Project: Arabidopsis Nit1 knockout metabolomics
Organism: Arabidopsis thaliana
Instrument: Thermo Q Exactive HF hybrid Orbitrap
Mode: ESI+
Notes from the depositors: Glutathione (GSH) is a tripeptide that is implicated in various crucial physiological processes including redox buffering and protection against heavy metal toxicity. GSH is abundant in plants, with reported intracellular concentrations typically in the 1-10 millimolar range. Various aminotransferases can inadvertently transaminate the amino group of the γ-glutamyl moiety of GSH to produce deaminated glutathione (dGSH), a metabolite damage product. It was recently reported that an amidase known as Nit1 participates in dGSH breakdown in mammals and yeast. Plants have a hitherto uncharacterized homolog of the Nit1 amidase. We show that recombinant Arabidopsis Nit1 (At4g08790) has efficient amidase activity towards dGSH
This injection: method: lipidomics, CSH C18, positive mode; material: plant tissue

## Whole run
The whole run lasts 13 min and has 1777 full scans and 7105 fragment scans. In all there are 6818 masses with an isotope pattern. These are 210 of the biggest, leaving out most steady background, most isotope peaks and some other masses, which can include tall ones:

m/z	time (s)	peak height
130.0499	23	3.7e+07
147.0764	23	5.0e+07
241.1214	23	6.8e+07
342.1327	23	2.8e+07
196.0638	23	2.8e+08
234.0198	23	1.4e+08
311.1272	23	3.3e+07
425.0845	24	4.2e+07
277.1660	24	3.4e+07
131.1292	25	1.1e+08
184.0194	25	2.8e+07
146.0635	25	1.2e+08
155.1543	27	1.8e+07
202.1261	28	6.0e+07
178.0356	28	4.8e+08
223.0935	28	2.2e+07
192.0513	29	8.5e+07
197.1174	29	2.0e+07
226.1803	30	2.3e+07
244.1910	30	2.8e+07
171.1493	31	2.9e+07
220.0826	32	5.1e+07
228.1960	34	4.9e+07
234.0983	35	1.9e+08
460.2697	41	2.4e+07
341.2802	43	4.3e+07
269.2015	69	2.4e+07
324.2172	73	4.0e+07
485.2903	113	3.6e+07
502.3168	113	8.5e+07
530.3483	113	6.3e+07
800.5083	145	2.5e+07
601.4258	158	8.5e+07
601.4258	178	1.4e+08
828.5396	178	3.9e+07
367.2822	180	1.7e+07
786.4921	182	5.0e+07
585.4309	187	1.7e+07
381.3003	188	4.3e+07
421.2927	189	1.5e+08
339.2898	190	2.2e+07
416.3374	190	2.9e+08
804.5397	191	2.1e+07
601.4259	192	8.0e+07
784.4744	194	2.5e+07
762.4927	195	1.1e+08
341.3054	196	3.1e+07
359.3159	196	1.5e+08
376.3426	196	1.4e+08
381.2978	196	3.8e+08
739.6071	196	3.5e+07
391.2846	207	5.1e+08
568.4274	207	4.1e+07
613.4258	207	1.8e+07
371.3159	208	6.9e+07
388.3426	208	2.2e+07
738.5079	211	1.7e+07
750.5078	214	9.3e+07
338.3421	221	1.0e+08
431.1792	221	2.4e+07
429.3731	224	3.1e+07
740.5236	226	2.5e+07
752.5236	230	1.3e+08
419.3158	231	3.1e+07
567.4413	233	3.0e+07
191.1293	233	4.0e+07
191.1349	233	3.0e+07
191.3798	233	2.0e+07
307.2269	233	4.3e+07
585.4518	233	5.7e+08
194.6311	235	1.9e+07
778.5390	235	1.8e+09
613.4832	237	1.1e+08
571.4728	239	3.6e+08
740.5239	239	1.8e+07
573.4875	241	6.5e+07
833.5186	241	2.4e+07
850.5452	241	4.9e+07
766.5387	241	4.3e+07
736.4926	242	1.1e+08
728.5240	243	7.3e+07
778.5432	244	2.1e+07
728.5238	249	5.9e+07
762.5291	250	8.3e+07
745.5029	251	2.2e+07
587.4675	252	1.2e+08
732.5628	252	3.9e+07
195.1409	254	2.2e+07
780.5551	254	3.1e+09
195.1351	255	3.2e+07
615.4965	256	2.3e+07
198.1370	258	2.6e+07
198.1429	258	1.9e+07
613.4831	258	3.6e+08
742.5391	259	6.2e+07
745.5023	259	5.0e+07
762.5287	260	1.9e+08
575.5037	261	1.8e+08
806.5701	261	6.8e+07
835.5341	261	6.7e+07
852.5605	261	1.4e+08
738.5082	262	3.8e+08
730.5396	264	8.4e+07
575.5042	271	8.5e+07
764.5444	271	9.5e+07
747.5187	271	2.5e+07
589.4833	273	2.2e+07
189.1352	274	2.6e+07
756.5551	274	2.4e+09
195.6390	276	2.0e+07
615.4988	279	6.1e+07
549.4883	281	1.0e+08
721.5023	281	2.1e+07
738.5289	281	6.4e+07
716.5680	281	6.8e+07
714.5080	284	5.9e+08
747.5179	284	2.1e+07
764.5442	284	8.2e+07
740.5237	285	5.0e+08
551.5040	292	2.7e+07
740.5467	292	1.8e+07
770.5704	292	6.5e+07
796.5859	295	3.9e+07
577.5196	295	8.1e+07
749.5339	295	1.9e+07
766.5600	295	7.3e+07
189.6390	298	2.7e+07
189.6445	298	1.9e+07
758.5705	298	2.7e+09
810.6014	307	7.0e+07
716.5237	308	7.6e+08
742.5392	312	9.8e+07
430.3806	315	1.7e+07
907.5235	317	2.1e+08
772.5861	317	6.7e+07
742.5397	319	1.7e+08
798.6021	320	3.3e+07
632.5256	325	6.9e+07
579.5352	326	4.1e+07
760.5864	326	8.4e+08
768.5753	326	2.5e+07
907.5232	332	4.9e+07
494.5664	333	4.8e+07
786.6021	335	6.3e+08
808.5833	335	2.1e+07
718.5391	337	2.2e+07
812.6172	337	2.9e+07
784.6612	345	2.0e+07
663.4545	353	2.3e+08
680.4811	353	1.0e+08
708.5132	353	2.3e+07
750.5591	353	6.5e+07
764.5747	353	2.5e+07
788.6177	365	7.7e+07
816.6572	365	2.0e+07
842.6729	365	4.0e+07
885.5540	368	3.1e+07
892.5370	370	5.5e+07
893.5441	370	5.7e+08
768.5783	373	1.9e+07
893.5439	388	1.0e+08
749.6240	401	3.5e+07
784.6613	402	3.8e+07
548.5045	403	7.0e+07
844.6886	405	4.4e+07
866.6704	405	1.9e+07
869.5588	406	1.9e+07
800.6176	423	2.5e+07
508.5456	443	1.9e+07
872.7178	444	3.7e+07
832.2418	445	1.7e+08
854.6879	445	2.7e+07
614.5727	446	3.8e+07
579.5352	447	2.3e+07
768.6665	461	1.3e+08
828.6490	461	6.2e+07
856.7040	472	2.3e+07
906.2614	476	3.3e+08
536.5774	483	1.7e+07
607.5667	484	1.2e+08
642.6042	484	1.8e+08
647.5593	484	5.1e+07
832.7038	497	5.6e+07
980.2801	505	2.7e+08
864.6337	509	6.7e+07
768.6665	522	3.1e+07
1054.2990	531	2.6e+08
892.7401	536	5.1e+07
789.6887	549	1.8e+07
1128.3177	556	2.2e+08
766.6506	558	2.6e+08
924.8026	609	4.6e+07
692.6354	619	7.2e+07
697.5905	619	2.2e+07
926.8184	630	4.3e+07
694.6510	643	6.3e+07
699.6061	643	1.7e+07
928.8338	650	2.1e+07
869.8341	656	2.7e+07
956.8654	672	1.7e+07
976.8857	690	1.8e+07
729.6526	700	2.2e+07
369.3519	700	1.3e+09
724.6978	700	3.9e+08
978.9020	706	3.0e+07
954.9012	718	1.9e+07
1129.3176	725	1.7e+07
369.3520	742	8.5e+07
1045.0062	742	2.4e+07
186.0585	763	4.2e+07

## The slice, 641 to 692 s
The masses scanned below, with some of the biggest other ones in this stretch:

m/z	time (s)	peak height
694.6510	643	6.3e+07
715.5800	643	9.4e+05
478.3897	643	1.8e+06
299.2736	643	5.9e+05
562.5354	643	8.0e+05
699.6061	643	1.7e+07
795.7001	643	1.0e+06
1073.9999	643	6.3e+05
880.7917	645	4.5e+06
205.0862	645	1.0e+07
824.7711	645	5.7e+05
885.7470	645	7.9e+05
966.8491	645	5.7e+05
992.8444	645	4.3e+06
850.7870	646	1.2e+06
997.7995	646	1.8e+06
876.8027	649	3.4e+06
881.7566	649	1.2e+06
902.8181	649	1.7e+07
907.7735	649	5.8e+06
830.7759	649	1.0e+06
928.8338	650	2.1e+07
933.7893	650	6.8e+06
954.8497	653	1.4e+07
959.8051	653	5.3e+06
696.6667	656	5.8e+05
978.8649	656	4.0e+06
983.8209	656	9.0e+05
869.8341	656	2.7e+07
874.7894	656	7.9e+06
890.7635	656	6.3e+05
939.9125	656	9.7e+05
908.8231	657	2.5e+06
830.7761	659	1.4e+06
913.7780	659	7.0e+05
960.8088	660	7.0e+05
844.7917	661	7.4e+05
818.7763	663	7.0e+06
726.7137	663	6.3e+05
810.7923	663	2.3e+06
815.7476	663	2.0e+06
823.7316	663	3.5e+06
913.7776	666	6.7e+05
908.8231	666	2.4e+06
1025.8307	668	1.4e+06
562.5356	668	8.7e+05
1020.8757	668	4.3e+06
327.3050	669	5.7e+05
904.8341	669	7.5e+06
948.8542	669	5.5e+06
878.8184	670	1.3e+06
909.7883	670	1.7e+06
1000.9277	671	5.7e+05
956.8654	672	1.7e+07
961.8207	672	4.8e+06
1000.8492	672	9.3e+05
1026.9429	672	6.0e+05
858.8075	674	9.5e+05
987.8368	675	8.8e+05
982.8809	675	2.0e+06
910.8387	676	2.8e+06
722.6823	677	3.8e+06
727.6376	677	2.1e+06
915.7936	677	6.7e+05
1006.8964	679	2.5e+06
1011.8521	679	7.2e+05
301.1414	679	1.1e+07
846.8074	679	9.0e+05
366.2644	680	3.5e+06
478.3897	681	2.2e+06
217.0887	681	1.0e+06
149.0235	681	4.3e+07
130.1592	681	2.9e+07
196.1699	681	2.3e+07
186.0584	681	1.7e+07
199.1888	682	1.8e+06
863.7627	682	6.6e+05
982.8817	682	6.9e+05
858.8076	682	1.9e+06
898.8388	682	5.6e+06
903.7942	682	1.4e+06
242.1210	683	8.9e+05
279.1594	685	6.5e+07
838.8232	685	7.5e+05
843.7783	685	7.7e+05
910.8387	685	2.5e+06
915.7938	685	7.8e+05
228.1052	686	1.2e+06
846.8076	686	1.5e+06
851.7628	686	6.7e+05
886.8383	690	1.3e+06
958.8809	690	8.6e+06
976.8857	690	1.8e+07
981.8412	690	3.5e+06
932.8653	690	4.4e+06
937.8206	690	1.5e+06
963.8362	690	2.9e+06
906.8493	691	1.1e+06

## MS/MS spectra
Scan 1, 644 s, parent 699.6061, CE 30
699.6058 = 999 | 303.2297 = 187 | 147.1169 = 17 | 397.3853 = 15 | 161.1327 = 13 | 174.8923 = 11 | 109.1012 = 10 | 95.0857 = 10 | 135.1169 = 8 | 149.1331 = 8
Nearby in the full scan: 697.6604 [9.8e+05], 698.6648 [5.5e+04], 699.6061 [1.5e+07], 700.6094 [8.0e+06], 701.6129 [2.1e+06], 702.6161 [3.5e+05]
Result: Likely SE 29:1/18:2, CCCCCC=CCC=CCCCCCCCC(=O)OC1CCC2(C)C(=CCC3C2CCC2(C)C(C(C)CCC(CC)C(C)C)CCC32)C1 or a close isomer (C47H80O2, [M+Na]+). Confidence 0.80. Likely class: Steroids and steroid derivatives.
Peak assignments: 95.0857 C7H11+; 109.1012 C8H13+; 135.1169 C10H15+; 147.1169 C11H15+; 149.1331 C11H17+; 161.1327 C12H17+; 303.2297 C18H32NaO2+; 699.6058 precursor

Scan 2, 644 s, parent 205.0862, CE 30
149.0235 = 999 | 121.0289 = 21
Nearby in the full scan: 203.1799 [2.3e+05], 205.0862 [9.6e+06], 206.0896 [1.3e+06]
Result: Ion formula C12H13O3+; adduct and structure open. Confidence 0.98.
Peak assignments: 149.0235 C8H5O3+ loss of C4H8

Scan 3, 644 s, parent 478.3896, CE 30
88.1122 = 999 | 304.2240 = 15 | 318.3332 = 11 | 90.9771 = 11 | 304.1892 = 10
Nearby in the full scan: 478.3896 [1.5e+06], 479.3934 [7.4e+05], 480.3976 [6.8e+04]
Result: Ion formula C29H52NO4+; adduct and structure open. Confidence 0.95. Likely class: Steroids and steroid derivatives.
Peak assignments: 88.1122 C5H14N+

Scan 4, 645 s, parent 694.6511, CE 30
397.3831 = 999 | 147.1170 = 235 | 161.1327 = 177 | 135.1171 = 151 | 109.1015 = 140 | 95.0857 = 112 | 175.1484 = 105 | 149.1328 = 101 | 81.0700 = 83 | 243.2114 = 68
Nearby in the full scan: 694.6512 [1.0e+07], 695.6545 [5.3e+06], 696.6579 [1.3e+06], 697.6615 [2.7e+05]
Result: Appears at about the same time as scan 1, and the two masses fit one molecule, C47H80O2, as [M+Na]+ there and [M+NH4]+ here. The ion is then C47H84NO2+.
Peak assignments: 81.0700 C6H9+; 95.0857 C7H11+; 109.1015 C8H13+; 135.1171 C10H15+; 147.1170 C11H15+; 149.1328 C11H17+; 161.1327 C12H17+; 175.1484 C13H19+; 243.2114 C18H27+; 397.3831 C29H49+
Ranked candidates for C47H80O2 [M+NH4]+: CCCCCCCCC=CCC=CCCCCC(=O)OC1CCC2(C)C(=CCC3C2CCC2(C)C(C(C)CCC(CC)C(C)C)CCC32)C1 (in silico) (0.09); CCCCCCCCCC=CC=CCCCCCC(=O)OC1CCC2(C)C(=CCC3C2CCC2(C)C(C(C)CCC(C)C(C)C)CCC32)C1 (0.04); something else (0.87)

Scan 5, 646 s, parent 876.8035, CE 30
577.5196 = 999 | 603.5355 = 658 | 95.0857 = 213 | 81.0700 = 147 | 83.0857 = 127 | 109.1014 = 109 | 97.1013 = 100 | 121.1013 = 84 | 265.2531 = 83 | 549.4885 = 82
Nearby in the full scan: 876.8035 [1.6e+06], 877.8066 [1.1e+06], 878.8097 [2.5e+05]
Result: Lipid: TG 52:2 (C55H102O6, [M+NH4]+).
Peak assignments: 81.0700 C6H9+; 83.0857 C6H11+; 95.0857 C7H11+; 97.1013 C7H13+; 109.1014 C8H13+; 121.1013 C9H13+; 265.2531 C18H33O+; 549.4885 C35H65O4+; 577.5196 C37H69O4+; 603.5355 C39H71O4+

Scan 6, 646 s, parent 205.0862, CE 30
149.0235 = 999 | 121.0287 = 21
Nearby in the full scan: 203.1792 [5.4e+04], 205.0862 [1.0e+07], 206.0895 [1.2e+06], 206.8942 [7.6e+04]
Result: Ion formula C12H13O3+; adduct and structure open. Confidence 0.97.
Peak assignments: 149.0235 C8H5O3+ loss of C4H8

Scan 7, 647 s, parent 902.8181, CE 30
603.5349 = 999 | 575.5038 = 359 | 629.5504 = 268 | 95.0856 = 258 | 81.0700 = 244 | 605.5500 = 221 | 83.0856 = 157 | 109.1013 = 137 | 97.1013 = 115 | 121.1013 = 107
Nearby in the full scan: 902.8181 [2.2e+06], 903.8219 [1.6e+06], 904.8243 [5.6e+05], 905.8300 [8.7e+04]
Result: [M+NH4]+ of TG 54:3, C57H104O6 (rule-based lipid annotation).
Peak assignments: 81.0700 C6H9+; 83.0856 C6H11+; 95.0856 C7H11+; 97.1013 C7H13+; 109.1013 C8H13+; 121.1013 C9H13+; 575.5038 C37H67O4+; 603.5349 C39H71O4+; 605.5500 C39H73O4+; 629.5504 C41H73O4+

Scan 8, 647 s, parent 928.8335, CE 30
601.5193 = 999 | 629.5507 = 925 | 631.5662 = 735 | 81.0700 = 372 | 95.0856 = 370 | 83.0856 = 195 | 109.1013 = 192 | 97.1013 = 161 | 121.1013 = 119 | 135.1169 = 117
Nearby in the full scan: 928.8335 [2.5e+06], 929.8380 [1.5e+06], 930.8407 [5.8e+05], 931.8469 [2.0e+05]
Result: triacylglycerol; TG 56:4; C59H106O6; [M+NH4]+.
Peak assignments: 81.0700 C6H9+; 83.0856 C6H11+; 95.0856 C7H11+; 97.1013 C7H13+; 109.1013 C8H13+; 121.1013 C9H13+; 135.1169 C10H15+; 601.5193 C39H69O4+; 629.5507 C41H73O4+; 631.5662 C41H75O4+

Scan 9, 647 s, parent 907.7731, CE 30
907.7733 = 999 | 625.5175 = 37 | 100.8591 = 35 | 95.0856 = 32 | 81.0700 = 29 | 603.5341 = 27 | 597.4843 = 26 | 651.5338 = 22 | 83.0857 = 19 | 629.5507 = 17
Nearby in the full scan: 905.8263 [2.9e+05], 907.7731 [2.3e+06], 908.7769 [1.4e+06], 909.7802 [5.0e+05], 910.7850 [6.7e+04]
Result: Comes out with scan 7, and the two masses fit one molecule, C57H104O6, as [M+NH4]+ there and [M+Na]+ here. That would make the ion C57H104NaO6+.
Peak assignments: 81.0700 C6H9+; 83.0857 C6H11+; 95.0856 C7H11+; 597.4843 C37H66NaO4+; 625.5175 C39H70NaO4+; 629.5507 C41H73O4+; 651.5338 C41H72NaO4+; 907.7733 precursor

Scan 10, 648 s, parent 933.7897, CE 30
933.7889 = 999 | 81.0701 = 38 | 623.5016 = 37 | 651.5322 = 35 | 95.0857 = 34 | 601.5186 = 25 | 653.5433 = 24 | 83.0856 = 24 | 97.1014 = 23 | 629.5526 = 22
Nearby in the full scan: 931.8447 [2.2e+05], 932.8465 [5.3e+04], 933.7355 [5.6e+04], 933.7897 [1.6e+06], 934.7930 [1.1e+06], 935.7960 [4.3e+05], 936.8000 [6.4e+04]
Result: Appears at about the same time as scan 8, and together they fit one molecule, C59H106O6, as [M+NH4]+ there and [M+Na]+ here. So this ion is probably C59H106NaO6+.
Peak assignments: 81.0701 C6H9+; 83.0856 C6H11+; 95.0857 C7H11+; 97.1014 C7H13+; 623.5016 C39H68NaO4+; 629.5526 C41H73O4+; 651.5322 C41H72NaO4+; 933.7889 precursor

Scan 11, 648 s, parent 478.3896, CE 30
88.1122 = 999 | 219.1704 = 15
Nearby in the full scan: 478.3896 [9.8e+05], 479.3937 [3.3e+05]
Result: Ion formula C29H52NO4+; adduct and structure open. Confidence 0.92. Likely class: Steroids and steroid derivatives.
Peak assignments: 88.1122 C5H14N+

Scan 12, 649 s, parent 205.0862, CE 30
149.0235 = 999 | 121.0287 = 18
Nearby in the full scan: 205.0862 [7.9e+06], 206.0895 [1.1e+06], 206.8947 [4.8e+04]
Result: Ion formula C12H13O3+; adduct and structure open. Confidence 0.97.
Peak assignments: 149.0235 C8H5O3+ loss of C4H8

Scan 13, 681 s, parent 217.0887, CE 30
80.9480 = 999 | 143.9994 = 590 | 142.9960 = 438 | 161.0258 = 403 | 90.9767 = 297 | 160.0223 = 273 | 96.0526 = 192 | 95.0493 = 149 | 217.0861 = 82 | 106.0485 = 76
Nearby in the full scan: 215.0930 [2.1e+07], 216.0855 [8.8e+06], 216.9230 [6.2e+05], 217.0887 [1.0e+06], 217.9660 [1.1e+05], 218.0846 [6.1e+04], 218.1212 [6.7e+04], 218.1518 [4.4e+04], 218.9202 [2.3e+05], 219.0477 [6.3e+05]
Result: Neutral losses: C4H8 to 161.0258. Small ions: 95.0493 C6H7O+.

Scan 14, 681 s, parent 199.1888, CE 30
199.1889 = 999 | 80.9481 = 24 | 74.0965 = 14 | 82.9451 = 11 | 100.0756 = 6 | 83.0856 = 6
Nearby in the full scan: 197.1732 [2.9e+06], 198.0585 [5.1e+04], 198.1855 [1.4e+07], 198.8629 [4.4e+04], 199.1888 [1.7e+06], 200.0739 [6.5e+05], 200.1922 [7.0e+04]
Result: Small ions: 74.0965 C4H12N+.

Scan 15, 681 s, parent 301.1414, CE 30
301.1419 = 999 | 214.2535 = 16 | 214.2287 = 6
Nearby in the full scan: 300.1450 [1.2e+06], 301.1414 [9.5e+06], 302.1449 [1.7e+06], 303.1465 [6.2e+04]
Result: Ion formula C16H22NaO4+; adduct and structure open. A better scan would help confirm this.

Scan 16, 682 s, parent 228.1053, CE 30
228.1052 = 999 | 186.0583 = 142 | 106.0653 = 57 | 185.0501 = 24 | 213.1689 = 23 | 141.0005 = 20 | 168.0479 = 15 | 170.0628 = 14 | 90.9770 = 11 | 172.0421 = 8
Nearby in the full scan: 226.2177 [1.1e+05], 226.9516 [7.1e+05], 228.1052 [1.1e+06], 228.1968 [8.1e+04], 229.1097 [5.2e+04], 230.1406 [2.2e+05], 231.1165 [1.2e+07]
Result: Tentative formulas, best first: C11H18NO2S+, score 0.55. The first would be C11H17NO2S as [M+H]+. Assuming C11H18NO2S+: fragments: 186.0583 C8H12NO2S+, 172.0421 C7H10NO2S+, 170.0628 C8H12NOS+, 168.0479 C8H10NOS+, 141.0005 C6H5O2S+, 106.0653 C7H8N+. Neutral losses: C3H6 to 186.0583.

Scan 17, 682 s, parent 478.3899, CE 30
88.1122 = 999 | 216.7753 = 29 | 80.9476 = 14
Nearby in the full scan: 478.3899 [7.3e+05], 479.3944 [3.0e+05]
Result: Ion formula probably C29H52NO4+. Confidence 0.89.
Peak assignments: 88.1122 C5H14N+

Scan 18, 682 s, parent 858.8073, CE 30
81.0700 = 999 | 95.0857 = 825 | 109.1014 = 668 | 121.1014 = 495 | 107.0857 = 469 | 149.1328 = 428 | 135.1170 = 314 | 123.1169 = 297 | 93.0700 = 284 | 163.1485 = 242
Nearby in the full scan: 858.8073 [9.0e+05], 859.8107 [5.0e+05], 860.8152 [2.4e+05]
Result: Small ions: 163.1485 C12H19+, 149.1328 C11H17+, 135.1170 C10H15+, 123.1169 C9H15+, 121.1014 C9H13+, 109.1014 C8H13+, 107.0857 C8H11+, 95.0857 C7H11+, 93.0700 C7H9+, 81.0700 C6H9+.

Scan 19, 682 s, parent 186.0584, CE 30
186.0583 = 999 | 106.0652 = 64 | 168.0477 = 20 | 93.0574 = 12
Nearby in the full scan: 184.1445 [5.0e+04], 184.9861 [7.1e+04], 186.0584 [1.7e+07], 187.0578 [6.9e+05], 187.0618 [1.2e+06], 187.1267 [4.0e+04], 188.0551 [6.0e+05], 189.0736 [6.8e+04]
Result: Ion formula probably C8H12NO2S+. The call may need more than this one scan. Confidence 0.82.
Peak assignments: 93.0574 C6H7N+•; 106.0652 C7H8N+ loss of CH4O2S; 168.0477 C8H10NOS+ loss of H2O; 186.0583 precursor

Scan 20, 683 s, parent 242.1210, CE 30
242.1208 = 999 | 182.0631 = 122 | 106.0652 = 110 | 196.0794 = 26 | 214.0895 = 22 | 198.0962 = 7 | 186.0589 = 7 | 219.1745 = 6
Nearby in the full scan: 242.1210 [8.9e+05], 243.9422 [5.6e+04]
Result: Ion formula probably C12H20NO2S+. The call may need more than this one scan. Confidence 0.71.
Peak assignments: 106.0652 C7H8N+ loss of C5H12O2S; 182.0631 C9H12NOS+ loss of C3H8O; 186.0589 C8H12NO2S+ loss of C4H8; 196.0794 C10H14NOS+ loss of C2H6O; 214.0895 C10H16NO2S+ loss of C2H4; 242.1208 precursor

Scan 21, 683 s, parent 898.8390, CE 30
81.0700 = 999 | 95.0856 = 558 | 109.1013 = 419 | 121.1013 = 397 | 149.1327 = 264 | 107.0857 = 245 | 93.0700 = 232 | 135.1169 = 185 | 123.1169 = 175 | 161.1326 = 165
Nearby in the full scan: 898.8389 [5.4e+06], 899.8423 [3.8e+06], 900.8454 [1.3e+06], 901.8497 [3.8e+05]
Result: Ion formula probably C62H108NO2+. Confidence 0.50.
Peak assignments: 81.0700 C6H9+; 93.0700 C7H9+; 95.0856 C7H11+; 107.0857 C8H11+; 109.1013 C8H13+; 121.1013 C9H13+; 123.1169 C9H15+; 135.1169 C10H15+; 149.1327 C11H17+; 161.1326 C12H17+

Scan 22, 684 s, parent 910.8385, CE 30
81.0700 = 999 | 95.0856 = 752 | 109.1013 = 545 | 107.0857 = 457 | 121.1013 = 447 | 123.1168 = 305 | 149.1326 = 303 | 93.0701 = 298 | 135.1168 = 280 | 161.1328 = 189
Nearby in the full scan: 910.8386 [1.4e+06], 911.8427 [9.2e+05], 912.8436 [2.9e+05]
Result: Small ions: 161.1328 C12H17+, 149.1326 C11H17+, 135.1168 C10H15+, 123.1168 C9H15+, 121.1013 C9H13+, 109.1013 C8H13+, 107.0857 C8H11+, 95.0856 C7H11+, 93.0701 C7H9+, 81.0700 C6H9+.

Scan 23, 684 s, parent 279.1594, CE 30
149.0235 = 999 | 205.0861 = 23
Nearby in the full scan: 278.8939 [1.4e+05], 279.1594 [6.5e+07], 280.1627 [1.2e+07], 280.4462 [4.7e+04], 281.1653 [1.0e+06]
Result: Tentatively Dibutyl phthalate, CCCCOC(=O)c1ccccc1C(=O)OCCCC or a related isomer (C16H22O4, [M+H]+). Confidence 0.57. Likely class: Benzene and substituted derivatives.
Peak assignments: 149.0235 C8H5O3+ loss of C8H18O
Ranked candidates for C16H22O4 [M+H]+: Dibutyl phthalate, CCCCOC(=O)c1ccccc1C(=O)OCCCC (0.44); Diisobutyl phthalate, CC(C)COC(=O)c1ccccc1C(=O)OCC(C)C (0.05); Octyl hydrogen phthalate, CCCCCCCCOC(=O)c1ccccc1C(=O)O (0.04); something else (0.47)

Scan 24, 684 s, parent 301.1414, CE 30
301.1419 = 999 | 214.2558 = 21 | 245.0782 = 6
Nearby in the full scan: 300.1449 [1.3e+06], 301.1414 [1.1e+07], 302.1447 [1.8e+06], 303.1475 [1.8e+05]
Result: Ion formula C16H22NaO4+; adduct and structure open. A better scan would help confirm this.

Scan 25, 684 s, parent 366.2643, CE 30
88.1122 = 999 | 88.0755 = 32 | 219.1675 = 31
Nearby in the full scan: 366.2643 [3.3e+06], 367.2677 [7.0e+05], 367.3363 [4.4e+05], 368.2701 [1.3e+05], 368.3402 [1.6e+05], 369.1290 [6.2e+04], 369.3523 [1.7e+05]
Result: Ion formula probably C21H36NO4+. Confidence 0.77.
Peak assignments: 88.1122 C5H14N+

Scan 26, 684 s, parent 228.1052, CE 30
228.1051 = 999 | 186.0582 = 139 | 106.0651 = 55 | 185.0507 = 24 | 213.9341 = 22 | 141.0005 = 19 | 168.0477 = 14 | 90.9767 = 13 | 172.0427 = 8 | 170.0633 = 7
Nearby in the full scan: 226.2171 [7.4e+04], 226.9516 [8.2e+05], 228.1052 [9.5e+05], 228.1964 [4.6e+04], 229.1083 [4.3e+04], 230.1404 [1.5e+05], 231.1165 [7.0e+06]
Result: Tentative formulas, best first: C11H18NO2S+, score 0.65. The first would be C11H17NO2S as [M+H]+. Assuming C11H18NO2S+: fragment formulas: 186.0582 C8H12NO2S+, 172.0427 C7H10NO2S+, 170.0633 C8H12NOS+, 168.0477 C8H10NOS+, 141.0005 C6H5O2S+, 106.0651 C7H8N+. Neutral losses: C3H6 to 186.0582.

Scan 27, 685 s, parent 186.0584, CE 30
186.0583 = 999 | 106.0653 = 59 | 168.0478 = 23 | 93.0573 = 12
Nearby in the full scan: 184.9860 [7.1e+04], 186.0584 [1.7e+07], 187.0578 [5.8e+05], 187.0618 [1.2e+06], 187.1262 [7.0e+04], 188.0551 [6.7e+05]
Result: Ion formula probably C8H12NO2S+. The call may need more than this one scan. Confidence 0.82.
Peak assignments: 93.0573 C6H7N+•; 106.0653 C7H8N+ loss of CH4O2S; 168.0478 C8H10NOS+ loss of H2O; 186.0583 precursor

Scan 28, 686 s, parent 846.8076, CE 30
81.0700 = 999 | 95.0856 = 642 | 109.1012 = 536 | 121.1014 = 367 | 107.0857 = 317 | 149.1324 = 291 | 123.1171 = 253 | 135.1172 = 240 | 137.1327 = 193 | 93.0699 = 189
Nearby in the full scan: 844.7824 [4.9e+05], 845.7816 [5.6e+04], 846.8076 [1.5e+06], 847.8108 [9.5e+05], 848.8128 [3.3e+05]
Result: Ion formula probably C58H104NO2+. Confidence 0.53.
Peak assignments: 81.0700 C6H9+; 93.0699 C7H9+; 95.0856 C7H11+; 107.0857 C8H11+; 109.1012 C8H13+; 121.1014 C9H13+; 123.1171 C9H15+; 135.1172 C10H15+; 137.1327 C10H17+; 149.1324 C11H17+

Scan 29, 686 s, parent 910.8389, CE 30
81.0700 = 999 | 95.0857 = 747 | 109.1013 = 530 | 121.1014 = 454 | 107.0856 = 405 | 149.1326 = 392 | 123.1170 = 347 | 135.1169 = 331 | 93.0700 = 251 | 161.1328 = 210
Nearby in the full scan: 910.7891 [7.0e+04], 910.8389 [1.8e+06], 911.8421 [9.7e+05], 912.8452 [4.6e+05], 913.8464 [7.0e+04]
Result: Small ions: 161.1328 C12H17+, 149.1326 C11H17+, 135.1169 C10H15+, 123.1170 C9H15+, 121.1014 C9H13+, 109.1013 C8H13+, 107.0856 C8H11+, 95.0857 C7H11+, 93.0700 C7H9+, 81.0700 C6H9+.

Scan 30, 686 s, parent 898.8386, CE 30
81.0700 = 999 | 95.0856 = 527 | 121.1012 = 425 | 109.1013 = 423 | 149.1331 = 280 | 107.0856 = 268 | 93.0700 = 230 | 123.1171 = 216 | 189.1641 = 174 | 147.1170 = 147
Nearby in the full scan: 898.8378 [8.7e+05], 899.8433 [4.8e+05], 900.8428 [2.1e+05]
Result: Ion formula probably C62H108NO2+. Confidence 0.50.
Peak assignments: 81.0700 C6H9+; 93.0700 C7H9+; 95.0856 C7H11+; 107.0856 C8H11+; 109.1013 C8H13+; 121.1012 C9H13+; 123.1171 C9H15+; 147.1170 C11H15+; 149.1331 C11H17+; 189.1641 C14H21+

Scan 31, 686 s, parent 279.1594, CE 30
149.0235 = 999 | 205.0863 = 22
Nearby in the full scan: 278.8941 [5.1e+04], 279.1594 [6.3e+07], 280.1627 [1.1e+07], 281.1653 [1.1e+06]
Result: Tentatively Dibutyl phthalate, CCCCOC(=O)c1ccccc1C(=O)OCCCC or a related isomer (C16H22O4, [M+H]+). Confidence 0.57. Likely class: Benzene and substituted derivatives.
Peak assignments: 149.0235 C8H5O3+ loss of C8H18O
Ranked candidates for C16H22O4 [M+H]+: Dibutyl phthalate, CCCCOC(=O)c1ccccc1C(=O)OCCCC (0.44); Diisobutyl phthalate, CC(C)COC(=O)c1ccccc1C(=O)OCC(C)C (0.05); Octyl hydrogen phthalate, CCCCCCCCOC(=O)c1ccccc1C(=O)O (0.05); something else (0.46)

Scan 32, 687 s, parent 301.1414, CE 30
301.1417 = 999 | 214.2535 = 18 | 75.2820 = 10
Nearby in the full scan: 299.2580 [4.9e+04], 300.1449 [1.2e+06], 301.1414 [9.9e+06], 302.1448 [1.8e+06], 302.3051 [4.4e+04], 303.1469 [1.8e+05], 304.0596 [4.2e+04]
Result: Ion formula C16H22NaO4+; adduct and structure open. Another ion of the same compound would help confirm this.

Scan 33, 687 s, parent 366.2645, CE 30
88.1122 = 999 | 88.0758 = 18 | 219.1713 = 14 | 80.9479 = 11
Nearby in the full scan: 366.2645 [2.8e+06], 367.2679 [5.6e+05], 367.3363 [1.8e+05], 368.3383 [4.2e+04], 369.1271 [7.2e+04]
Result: Ion formula probably C21H36NO4+. Confidence 0.74.
Peak assignments: 88.1122 C5H14N+

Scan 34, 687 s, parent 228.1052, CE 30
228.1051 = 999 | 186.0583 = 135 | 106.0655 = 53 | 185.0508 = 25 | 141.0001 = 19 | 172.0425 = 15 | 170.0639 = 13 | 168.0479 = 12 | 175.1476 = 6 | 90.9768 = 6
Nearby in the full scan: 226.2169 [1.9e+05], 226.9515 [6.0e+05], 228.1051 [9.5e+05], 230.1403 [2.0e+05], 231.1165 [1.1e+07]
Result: Tentative formulas, best first: C11H18NO2S+, score 0.79. The first would be C11H17NO2S as [M+H]+. Assuming C11H18NO2S+: assigned ions: 186.0583 C8H12NO2S+, 172.0425 C7H10NO2S+, 170.0639 C8H12NOS+, 168.0479 C8H10NOS+, 141.0001 C6H5O2S+, 106.0655 C7H8N+. Neutral losses: C3H6 to 186.0583, C4H8 to 172.0425.

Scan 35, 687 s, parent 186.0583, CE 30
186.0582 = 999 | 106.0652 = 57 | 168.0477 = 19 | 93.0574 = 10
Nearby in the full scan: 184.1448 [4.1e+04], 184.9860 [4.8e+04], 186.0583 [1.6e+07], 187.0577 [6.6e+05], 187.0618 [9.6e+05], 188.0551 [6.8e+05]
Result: Ion formula probably C8H12NO2S+. The call may need more than this one scan. Confidence 0.77.
Peak assignments: 93.0574 C6H7N+•; 106.0652 C7H8N+ loss of CH4O2S; 168.0477 C8H10NOS+ loss of H2O; 186.0582 precursor

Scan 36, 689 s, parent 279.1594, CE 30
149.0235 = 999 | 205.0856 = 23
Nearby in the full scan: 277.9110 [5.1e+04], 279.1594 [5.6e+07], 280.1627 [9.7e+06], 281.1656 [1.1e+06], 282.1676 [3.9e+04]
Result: Tentatively Dibutyl phthalate, CCCCOC(=O)c1ccccc1C(=O)OCCCC or a related isomer (C16H22O4, [M+H]+). Confidence 0.57. Likely class: Benzene and substituted derivatives.
Peak assignments: 149.0235 C8H5O3+ loss of C8H18O
Ranked candidates for C16H22O4 [M+H]+: Dibutyl phthalate, CCCCOC(=O)c1ccccc1C(=O)OCCCC (0.44); Diisobutyl phthalate, CC(C)COC(=O)c1ccccc1C(=O)OCC(C)C (0.06); Octyl hydrogen phthalate, CCCCCCCCOC(=O)c1ccccc1C(=O)O (0.05); something else (0.45)

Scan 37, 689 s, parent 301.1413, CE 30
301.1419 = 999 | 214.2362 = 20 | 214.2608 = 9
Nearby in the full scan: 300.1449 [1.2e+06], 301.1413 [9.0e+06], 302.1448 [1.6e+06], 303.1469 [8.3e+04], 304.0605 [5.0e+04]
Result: Ion formula C16H22NaO4+; adduct and structure open. Another ion of the same compound would help confirm this.

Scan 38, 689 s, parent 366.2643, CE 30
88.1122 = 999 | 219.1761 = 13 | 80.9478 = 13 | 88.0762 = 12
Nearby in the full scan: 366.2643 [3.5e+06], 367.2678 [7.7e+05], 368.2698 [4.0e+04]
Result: Ion formula probably C21H36NO4+. Confidence 0.74.
Peak assignments: 88.1122 C5H14N+

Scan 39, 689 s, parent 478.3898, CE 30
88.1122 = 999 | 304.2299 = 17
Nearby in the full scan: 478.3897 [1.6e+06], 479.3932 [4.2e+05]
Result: Ion formula C29H52NO4+; adduct and structure open. A better scan would help confirm this. Confidence 0.97.
Peak assignments: 88.1122 C5H14N+

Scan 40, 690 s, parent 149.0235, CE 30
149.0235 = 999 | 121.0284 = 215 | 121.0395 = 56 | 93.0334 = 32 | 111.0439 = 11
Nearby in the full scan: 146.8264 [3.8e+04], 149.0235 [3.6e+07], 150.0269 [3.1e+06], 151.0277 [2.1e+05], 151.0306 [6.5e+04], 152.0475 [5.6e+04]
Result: Ion formula C8H5O3+; adduct and structure open. Confidence 1.00.
Peak assignments: 93.0334 C6H5O+ loss of C2O2; 121.0284 C7H5O2+ loss of CO; 149.0235 precursor

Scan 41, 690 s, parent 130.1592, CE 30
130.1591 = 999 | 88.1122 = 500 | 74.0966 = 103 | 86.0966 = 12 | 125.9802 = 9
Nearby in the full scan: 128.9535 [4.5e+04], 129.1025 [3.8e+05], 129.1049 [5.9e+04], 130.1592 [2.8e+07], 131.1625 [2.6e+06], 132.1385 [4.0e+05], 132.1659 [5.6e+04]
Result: Ion formula C8H20N+; adduct and structure open. Confidence 1.00. Likely class: Organonitrogen compounds.
Peak assignments: 74.0966 C4H12N+ loss of C4H8; 88.1122 C5H14N+ loss of C3H6; 130.1591 precursor

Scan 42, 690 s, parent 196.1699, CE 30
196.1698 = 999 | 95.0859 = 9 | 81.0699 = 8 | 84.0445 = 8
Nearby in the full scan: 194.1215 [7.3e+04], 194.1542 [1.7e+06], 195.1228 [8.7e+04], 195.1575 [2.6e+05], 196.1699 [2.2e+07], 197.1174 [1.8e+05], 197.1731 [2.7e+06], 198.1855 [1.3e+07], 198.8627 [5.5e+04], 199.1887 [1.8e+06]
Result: Ion formula C12H22NO+; adduct and structure open. Confidence 1.00.
Peak assignments: 81.0699 C6H9+ loss of C6H13NO; 84.0445 C4H6NO+ loss of C8H16; 95.0859 C7H11+ loss of C5H11NO; 196.1698 precursor

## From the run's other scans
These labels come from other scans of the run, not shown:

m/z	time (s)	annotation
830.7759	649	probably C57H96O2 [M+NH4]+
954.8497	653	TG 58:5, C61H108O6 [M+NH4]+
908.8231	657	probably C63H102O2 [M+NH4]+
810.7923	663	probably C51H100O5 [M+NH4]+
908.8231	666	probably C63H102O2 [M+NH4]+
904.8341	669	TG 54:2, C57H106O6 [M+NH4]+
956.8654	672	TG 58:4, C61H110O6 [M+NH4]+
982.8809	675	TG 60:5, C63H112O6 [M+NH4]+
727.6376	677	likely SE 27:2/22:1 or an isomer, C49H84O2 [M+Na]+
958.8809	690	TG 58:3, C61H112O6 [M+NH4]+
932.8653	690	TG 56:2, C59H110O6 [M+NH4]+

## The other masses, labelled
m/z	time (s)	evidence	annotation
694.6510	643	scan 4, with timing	probably [M+NH4]+ of the molecule that gives 699.6061 (likely SE 29:1/18:2 or an isomer)
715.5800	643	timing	probably [M+K]+ of the molecule that gives 699.6061 (likely SE 29:1/18:2 or an isomer)
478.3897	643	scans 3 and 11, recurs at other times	C29H52NO4+ (perhaps background, or a peak's tail)
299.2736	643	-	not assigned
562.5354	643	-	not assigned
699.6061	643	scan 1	likely SE 29:1/18:2 or an isomer, C47H80O2 [M+Na]+
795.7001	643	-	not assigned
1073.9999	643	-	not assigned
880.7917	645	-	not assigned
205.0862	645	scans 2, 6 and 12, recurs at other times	C12H13O3+ (perhaps background, or a peak's tail)
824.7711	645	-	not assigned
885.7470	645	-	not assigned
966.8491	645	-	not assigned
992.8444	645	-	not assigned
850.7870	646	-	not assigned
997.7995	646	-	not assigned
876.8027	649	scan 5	TG 52:2, C55H102O6 [M+NH4]+
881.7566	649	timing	probably [M+Na]+ of the molecule that gives 876.8027 (TG 52:2)
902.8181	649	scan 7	TG 54:3, C57H104O6 [M+NH4]+
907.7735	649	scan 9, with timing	probably [M+Na]+ of the molecule that gives 902.8181 (TG 54:3)
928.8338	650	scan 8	TG 56:4, C59H106O6 [M+NH4]+
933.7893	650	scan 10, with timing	probably [M+Na]+ of the molecule that gives 928.8338 (TG 56:4)
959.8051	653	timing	probably [M+Na]+ of the molecule that gives 954.8497 (TG 58:5)
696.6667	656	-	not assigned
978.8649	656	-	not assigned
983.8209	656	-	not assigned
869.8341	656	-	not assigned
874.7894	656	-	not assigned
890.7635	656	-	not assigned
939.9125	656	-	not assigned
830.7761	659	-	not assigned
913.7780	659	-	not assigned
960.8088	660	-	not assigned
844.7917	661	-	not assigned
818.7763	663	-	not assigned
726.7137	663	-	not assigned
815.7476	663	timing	probably [M+Na]+ of the molecule that gives 810.7923 (C51H100O5)
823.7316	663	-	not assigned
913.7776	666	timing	probably [M+Na]+ of the molecule that gives 908.8231 (C63H102O2)
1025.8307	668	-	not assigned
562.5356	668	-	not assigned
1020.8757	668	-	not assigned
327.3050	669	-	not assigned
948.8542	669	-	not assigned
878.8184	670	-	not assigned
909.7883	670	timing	probably [M+Na]+ of the molecule that gives 904.8341 (TG 54:2)
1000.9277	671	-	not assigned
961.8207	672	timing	probably [M+Na]+ of the molecule that gives 956.8654 (TG 58:4)
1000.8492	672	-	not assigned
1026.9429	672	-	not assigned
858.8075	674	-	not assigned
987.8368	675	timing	probably [M+Na]+ of the molecule that gives 982.8809 (TG 60:5)
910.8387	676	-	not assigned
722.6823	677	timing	probably [M+NH4]+ of the molecule that gives 727.6376 (likely SE 27:2/22:1 or an isomer)
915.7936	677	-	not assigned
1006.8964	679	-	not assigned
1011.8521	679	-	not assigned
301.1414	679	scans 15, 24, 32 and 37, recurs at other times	probably C16H22NaO4+ (perhaps background, or a peak's tail)
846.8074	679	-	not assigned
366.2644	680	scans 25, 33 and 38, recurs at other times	tentatively C21H36NO4+ (perhaps background, or a peak's tail)
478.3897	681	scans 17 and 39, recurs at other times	tentatively C29H52NO4+ (perhaps background, or a peak's tail)
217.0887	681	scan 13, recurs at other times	not assigned (perhaps background, or a peak's tail)
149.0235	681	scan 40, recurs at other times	C8H5O3+ (perhaps background, or a peak's tail)
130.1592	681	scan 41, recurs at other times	C8H20N+ (perhaps background, or a peak's tail)
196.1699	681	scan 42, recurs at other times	C12H22NO+ (perhaps background, or a peak's tail)
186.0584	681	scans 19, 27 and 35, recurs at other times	tentatively C8H12NO2S+ (perhaps background, or a peak's tail)
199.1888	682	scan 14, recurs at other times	not assigned (perhaps background, or a peak's tail)
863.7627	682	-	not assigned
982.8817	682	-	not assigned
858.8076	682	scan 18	not assigned
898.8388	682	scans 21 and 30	tentatively C62H108NO2+
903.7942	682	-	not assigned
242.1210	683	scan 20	tentatively C12H20NO2S+
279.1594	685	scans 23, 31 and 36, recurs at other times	tentatively Dibutyl phthalate or an isomer, C16H22O4 [M+H]+, usually a lab contaminant (perhaps background, or a peak's tail)
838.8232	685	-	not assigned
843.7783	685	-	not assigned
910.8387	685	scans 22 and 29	not assigned
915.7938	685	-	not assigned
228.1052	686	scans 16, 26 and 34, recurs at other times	not assigned (perhaps background, or a peak's tail)
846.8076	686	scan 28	tentatively C58H104NO2+
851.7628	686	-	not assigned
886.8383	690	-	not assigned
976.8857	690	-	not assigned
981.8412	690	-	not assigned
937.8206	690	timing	probably [M+Na]+ of the molecule that gives 932.8653 (TG 56:2)
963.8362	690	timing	probably [M+Na]+ of the molecule that gives 958.8809 (TG 58:3)
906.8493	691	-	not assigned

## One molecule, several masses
- At 643 s, 3 masses probably come from one molecule, likely SE 29:1/18:2 or an isomer (C47H80O2): 699.6061 [M+Na]+, 694.6510 [M+NH4]+ and 715.5800 [M+K]+.
- At 649 s, 2 masses probably come from one molecule, TG 54:3 (C57H104O6): 902.8181 [M+NH4]+ and 907.7735 [M+Na]+.
- At 649 s, 2 masses probably come from one molecule, TG 52:2 (C55H102O6): 876.8027 [M+NH4]+ and 881.7566 [M+Na]+.
- At 650 s, 2 masses probably come from one molecule, TG 56:4 (C59H106O6): 928.8338 [M+NH4]+ and 933.7893 [M+Na]+.
- At 653 s, 2 masses probably come from one molecule, TG 58:5 (C61H108O6): 954.8497 [M+NH4]+ and 959.8051 [M+Na]+.
- At 663 s, 2 masses probably come from one molecule, C51H100O5: 810.7923 [M+NH4]+ and 815.7476 [M+Na]+.
- At 666 s, 2 masses probably come from one molecule, C63H102O2: 908.8231 [M+NH4]+ and 913.7776 [M+Na]+.
- At 669 s, 2 masses probably come from one molecule, TG 54:2 (C57H106O6): 904.8341 [M+NH4]+ and 909.7883 [M+Na]+.
- At 672 s, 2 masses probably come from one molecule, TG 58:4 (C61H110O6): 956.8654 [M+NH4]+ and 961.8207 [M+Na]+.
- At 675 s, 2 masses probably come from one molecule, TG 60:5 (C63H112O6): 982.8809 [M+NH4]+ and 987.8368 [M+Na]+.
- At 677 s, 2 masses probably come from one molecule, likely SE 27:2/22:1 or an isomer (C49H84O2): 727.6376 [M+Na]+ and 722.6823 [M+NH4]+.
- At 690 s, 2 masses probably come from one molecule, TG 58:3 (C61H112O6): 958.8809 [M+NH4]+ and 963.8362 [M+Na]+.
- At 690 s, 2 masses probably come from one molecule, TG 56:2 (C59H110O6): 932.8653 [M+NH4]+ and 937.8206 [M+Na]+.